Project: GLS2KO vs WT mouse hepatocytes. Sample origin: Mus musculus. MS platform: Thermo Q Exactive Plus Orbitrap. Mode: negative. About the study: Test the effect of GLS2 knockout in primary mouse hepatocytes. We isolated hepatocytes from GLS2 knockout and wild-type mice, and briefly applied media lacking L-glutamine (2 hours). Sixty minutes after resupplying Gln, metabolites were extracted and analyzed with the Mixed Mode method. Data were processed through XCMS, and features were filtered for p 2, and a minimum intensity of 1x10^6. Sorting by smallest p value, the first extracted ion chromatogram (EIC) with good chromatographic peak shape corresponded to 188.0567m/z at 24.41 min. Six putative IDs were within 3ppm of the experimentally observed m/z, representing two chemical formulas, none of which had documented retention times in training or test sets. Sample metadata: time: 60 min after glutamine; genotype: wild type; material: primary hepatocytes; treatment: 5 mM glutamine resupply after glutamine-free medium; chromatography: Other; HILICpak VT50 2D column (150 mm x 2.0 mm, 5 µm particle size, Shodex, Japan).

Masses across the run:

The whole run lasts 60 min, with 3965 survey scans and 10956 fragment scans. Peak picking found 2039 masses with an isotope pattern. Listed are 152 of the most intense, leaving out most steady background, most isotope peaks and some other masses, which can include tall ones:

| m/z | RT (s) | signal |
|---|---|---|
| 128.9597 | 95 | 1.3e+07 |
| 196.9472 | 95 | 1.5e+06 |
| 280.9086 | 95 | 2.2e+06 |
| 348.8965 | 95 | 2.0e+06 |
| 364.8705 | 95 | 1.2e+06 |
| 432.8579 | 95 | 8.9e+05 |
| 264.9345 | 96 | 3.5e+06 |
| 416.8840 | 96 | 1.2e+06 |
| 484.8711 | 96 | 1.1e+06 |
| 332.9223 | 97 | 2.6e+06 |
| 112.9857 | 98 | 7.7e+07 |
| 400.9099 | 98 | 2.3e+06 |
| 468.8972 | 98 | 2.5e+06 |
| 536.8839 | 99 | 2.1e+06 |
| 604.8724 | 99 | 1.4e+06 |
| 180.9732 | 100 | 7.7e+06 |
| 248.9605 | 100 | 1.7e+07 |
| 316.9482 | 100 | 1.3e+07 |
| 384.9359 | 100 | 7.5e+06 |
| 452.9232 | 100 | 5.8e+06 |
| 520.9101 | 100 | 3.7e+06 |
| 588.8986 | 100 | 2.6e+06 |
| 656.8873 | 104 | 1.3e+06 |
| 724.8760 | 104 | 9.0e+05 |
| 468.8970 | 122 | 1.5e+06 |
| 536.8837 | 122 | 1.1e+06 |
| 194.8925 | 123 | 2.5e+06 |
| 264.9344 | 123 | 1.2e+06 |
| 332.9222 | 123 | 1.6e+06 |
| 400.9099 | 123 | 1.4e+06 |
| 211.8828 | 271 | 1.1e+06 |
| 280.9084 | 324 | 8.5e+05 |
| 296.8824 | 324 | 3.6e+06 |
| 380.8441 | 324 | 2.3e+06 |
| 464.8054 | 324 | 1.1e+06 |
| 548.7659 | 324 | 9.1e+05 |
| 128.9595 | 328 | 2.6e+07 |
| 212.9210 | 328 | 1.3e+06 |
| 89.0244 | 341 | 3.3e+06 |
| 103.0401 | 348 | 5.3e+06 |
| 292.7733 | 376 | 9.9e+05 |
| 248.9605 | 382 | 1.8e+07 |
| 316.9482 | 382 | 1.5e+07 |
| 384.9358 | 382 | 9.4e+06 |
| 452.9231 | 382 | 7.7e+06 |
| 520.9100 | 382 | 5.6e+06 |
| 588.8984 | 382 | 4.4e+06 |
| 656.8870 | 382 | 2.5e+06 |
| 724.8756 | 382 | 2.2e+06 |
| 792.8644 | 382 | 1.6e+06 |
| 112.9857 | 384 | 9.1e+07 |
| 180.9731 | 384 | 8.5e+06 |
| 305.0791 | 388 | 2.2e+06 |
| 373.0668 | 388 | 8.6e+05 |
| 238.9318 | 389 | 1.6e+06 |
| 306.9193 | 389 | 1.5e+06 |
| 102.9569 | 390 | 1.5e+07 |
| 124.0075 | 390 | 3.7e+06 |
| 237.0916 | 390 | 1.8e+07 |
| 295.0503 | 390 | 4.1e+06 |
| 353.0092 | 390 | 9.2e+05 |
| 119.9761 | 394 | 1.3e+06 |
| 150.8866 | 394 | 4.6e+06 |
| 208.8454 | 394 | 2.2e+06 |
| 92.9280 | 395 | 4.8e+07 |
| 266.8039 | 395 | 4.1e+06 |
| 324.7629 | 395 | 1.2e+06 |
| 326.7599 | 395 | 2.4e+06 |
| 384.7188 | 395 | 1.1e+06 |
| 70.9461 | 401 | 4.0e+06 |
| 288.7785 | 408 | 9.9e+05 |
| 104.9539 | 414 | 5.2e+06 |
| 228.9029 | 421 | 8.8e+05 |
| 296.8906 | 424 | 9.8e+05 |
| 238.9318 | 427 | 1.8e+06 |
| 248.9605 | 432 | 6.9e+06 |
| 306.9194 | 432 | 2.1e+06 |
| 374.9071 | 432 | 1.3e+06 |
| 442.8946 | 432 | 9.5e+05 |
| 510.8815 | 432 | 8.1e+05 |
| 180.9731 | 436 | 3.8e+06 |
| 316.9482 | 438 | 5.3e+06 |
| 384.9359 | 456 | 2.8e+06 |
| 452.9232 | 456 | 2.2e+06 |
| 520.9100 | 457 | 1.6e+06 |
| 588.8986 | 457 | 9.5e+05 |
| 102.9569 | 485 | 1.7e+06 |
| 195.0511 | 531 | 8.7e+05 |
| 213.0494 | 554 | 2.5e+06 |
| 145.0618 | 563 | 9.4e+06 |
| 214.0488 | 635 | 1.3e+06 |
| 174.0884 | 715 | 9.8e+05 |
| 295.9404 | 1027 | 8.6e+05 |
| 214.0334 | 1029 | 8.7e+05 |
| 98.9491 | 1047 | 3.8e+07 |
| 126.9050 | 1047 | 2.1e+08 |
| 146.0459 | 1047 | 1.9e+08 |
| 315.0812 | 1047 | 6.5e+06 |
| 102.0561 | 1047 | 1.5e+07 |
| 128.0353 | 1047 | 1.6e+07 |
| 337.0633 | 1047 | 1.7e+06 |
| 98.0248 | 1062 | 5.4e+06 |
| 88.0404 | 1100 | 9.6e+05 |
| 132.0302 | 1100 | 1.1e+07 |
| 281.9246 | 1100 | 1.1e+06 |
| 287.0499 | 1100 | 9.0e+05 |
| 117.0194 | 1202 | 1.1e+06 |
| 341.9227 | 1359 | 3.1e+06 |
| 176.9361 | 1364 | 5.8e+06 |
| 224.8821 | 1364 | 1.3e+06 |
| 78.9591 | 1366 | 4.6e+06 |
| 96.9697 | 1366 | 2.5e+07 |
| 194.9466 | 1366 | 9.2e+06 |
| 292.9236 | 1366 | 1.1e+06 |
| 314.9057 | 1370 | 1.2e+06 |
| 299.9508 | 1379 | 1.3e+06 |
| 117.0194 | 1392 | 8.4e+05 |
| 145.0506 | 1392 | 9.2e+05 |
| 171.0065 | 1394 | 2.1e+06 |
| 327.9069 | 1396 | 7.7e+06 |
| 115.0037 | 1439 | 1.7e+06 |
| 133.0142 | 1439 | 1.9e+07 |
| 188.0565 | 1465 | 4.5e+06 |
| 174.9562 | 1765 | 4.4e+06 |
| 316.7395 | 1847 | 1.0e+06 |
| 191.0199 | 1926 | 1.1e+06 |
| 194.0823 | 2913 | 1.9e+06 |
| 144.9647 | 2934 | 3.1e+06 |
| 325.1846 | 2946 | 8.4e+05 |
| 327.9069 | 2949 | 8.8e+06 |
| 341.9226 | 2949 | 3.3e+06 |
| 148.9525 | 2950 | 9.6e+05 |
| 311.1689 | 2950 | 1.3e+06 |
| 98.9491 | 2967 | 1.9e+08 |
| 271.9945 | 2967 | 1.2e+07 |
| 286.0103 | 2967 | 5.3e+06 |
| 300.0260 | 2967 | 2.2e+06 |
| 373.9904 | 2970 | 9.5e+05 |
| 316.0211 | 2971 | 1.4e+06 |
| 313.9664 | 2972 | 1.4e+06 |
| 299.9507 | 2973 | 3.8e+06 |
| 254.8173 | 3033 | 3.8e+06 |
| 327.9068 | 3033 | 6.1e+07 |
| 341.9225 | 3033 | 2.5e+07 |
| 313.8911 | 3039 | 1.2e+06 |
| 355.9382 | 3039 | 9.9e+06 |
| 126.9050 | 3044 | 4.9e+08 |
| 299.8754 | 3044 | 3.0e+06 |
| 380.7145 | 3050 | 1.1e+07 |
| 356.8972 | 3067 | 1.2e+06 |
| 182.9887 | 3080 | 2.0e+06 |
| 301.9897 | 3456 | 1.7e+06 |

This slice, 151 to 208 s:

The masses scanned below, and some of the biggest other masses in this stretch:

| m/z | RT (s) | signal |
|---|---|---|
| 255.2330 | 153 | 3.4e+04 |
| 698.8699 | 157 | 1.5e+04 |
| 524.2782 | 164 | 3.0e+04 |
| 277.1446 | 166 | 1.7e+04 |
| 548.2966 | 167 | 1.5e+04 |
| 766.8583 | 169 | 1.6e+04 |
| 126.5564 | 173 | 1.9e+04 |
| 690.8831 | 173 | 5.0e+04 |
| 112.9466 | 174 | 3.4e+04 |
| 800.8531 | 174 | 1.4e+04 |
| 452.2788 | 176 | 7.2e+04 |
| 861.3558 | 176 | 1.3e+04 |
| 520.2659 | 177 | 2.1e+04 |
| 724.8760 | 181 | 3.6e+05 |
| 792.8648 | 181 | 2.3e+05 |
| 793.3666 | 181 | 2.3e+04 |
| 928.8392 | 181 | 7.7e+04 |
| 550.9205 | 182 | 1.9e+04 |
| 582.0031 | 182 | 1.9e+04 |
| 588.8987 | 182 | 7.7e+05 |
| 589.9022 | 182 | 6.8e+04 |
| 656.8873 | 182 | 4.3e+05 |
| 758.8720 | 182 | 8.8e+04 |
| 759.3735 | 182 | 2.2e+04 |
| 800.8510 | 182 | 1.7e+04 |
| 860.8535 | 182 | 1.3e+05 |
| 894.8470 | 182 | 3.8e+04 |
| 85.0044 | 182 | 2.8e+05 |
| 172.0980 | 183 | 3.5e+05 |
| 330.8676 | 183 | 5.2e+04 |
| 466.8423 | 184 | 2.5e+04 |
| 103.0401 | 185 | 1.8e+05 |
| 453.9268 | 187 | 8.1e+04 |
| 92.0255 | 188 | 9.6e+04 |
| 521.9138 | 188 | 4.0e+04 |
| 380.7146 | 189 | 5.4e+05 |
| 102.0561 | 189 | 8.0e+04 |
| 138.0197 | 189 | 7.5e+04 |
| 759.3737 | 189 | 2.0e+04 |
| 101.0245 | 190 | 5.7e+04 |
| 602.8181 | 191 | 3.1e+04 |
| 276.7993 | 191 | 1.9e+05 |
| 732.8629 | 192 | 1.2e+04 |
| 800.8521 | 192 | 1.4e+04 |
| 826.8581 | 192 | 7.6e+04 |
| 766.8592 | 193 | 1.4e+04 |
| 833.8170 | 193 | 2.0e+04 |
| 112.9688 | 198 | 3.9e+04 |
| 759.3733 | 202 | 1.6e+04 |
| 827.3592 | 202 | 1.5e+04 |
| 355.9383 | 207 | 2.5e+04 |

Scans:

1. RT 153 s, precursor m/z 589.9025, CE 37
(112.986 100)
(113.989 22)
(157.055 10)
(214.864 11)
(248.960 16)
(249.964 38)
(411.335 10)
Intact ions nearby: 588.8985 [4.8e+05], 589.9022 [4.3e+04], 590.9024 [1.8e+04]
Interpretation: Likely inorganic or metal-containing ion. Confidence 0.80.

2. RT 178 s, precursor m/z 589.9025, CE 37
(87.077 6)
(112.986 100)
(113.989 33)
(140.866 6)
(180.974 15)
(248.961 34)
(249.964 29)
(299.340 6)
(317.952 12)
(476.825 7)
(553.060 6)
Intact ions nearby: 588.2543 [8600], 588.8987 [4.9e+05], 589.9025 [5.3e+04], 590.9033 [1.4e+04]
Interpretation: Likely inorganic or metal-containing ion. Confidence 0.80.

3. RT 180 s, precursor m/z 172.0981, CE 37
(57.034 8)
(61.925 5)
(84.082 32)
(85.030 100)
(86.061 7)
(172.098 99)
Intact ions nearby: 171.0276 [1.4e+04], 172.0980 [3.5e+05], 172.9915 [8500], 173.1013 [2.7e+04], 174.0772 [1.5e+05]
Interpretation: Likely formula C8H15NO3 ([M-H]-, ion C8H14NO3-). Confidence 0.99.
Possible structures for C8H15NO3 [M-H]- (probability):
- CC(C)(C(=O)O)N1CCOCC1 (0.33)
- something else (0.67)
Fragment ions:
- 172.098 C8H14NO3- (precursor)
- 86.061 C4H8NO- (loss of C4H6O2)
- 85.030 C4H5O2- (loss of C4H9NO)
- 84.082 C5H10N- (loss of C3H4O3)
- 57.034 C3H5O-

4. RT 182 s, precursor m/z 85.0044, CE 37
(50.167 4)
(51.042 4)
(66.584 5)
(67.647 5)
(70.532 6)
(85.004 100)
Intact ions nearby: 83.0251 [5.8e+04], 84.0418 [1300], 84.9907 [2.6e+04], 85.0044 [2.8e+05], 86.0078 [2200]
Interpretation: The ion is C2HN2O2-. This ion alone may not settle the call.

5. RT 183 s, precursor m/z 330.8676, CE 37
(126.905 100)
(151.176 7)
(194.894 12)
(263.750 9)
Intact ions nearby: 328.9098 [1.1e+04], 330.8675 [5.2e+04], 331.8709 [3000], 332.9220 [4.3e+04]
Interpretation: Likely inorganic or metal-containing ion. Confidence 0.65.

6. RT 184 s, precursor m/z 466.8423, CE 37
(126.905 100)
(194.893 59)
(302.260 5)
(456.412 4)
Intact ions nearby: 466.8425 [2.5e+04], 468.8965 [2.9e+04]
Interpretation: Likely inorganic or metal-containing ion. Confidence 0.65.

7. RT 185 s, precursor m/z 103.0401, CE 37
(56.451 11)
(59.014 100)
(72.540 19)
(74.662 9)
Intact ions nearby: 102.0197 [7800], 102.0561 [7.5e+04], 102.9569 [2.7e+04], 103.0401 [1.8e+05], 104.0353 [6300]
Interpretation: The ion is C4H7O3-. A better scan would help confirm this. Confidence 0.98.
Fragment ions:
- 59.014 C2H3O2- (loss of C2H4O)

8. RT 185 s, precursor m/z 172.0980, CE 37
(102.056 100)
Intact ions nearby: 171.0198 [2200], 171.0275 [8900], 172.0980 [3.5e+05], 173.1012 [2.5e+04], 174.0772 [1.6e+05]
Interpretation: Likely formula C8H15NO3 ([M-H]-, ion C8H14NO3-). A better scan would help confirm this. Confidence 0.86.
Fragment ions:
- 102.056 C4H8NO2- (loss of C4H6O)

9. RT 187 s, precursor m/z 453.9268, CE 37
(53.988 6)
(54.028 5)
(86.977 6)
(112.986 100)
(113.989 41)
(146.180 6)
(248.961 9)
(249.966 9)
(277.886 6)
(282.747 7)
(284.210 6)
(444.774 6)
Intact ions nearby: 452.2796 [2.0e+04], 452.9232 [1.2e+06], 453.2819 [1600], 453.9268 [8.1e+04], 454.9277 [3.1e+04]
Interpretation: Likely inorganic or metal-containing ion. Confidence 0.80.

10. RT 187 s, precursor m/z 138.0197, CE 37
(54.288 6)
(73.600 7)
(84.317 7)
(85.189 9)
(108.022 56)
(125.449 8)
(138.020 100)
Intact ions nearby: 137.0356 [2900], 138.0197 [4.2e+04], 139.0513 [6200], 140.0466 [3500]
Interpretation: The ion is C6H4NO3-. A better scan would help confirm this.

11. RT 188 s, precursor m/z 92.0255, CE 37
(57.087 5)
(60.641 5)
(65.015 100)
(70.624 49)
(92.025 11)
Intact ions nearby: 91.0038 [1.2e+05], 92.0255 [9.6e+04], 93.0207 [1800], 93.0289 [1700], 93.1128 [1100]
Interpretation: Likely formula C4H3N3 ([M-H]-, ion C4H2N3-). Confidence 0.93.
Fragment ions:
- 92.025 C4H2N3- (precursor)
- 65.015 C3HN2- (loss of HCN)

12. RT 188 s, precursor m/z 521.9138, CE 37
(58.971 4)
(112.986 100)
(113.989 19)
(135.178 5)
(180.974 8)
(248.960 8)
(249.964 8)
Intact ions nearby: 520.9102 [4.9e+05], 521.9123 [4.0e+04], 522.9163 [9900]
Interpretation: Likely inorganic or metal-containing ion. Confidence 0.80.

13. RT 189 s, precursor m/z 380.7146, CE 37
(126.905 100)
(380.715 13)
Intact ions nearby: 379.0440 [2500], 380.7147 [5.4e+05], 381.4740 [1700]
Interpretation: Likely inorganic or metal-containing ion. A better scan would help confirm this. Confidence 0.78.

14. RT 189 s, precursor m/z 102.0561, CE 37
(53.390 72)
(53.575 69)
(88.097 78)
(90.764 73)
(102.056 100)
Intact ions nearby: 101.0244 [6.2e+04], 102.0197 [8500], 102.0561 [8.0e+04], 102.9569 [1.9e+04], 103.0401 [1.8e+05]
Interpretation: The ion is C4H8NO2-. A better scan would help confirm this. Some main peaks are unassigned, so the spectrum may be mixed.

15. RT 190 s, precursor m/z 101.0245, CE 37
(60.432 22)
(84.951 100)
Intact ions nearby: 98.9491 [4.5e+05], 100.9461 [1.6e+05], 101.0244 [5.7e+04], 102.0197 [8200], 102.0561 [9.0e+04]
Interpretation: The ion is C4H5O3-. A better scan would help confirm this. The spectrum may be mixed.

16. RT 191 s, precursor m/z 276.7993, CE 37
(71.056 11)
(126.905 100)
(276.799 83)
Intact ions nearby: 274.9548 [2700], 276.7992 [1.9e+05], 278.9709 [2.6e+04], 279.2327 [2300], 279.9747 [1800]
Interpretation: Likely inorganic or metal-containing ion. Confidence 0.65.

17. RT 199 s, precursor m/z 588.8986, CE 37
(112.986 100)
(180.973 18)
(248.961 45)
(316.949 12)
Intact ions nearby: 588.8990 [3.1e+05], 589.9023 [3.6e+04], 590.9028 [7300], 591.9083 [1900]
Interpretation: Likely inorganic or metal-containing ion. Confidence 0.80.

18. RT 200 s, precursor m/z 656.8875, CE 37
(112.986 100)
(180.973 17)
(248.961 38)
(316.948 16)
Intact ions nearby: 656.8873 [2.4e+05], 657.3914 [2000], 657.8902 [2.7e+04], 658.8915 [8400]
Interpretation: Likely inorganic or metal-containing ion. Confidence 0.80.

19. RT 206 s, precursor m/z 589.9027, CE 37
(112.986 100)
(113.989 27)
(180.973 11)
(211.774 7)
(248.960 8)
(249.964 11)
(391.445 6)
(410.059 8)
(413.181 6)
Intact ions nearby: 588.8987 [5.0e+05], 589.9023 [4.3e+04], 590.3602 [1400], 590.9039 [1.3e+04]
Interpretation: Likely inorganic or metal-containing ion. Confidence 0.80.

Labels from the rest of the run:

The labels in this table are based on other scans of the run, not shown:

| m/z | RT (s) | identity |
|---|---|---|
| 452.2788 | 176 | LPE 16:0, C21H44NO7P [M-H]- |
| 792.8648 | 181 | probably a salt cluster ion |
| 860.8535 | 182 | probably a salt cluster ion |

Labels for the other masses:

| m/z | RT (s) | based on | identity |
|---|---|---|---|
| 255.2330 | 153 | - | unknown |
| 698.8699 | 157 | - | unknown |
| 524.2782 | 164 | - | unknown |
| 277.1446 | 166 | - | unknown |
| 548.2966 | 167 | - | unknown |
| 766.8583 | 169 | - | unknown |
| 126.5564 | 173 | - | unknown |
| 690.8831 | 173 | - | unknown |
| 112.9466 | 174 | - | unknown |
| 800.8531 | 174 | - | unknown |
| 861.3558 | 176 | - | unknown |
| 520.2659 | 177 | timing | probably [M-H+HCOONa]- of the molecule that gives 452.2788 (LPE 16:0) |
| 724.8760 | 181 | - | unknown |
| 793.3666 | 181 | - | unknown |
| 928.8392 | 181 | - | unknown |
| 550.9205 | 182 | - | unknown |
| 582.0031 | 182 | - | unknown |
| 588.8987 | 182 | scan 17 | probably an inorganic or metal-containing ion |
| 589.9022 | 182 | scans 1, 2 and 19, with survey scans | probably an isotope peak of 588.8987 |
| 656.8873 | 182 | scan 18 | probably an inorganic or metal-containing ion |
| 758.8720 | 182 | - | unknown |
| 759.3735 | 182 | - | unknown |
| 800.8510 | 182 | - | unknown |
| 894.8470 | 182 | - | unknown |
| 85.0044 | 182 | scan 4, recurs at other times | probably C2HN2O2- (perhaps background, or a peak's tail) |
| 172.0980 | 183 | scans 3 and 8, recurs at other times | probably C8H15NO3 [M-H]- (perhaps background, or a peak's tail) |
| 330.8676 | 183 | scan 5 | probably an inorganic or metal-containing ion |
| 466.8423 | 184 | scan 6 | probably an inorganic or metal-containing ion |
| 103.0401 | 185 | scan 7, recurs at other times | probably C4H7O3- (perhaps background, or a peak's tail) |
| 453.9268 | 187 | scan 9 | probably an inorganic or metal-containing ion |
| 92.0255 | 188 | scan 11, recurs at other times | probably C4H3N3 [M-H]- (perhaps background, or a peak's tail) |
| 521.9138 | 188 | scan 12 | probably an inorganic or metal-containing ion |
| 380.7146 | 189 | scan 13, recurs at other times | probably an inorganic or metal-containing ion (perhaps background, or a peak's tail) |
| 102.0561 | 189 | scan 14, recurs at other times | probably C4H8NO2- (the spectrum may be mixed) (perhaps background, or a peak's tail) |
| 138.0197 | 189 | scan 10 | probably C6H4NO3- |
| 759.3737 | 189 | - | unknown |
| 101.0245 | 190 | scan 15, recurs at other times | probably C4H5O3- (the spectrum may be mixed) (perhaps background, or a peak's tail) |
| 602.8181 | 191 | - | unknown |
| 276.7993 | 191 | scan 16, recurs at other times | probably an inorganic or metal-containing ion (perhaps background, or a peak's tail) |
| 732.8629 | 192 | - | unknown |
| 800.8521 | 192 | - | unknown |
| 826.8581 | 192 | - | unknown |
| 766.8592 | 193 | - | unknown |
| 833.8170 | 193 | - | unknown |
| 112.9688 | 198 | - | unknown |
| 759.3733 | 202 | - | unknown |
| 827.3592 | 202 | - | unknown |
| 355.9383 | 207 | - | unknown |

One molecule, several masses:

- At 176 s, 2 masses probably come from one molecule, LPE 16:0 (C21H44NO7P): 452.2788 [M-H]- and 520.2659 [M-H+HCOONa]-.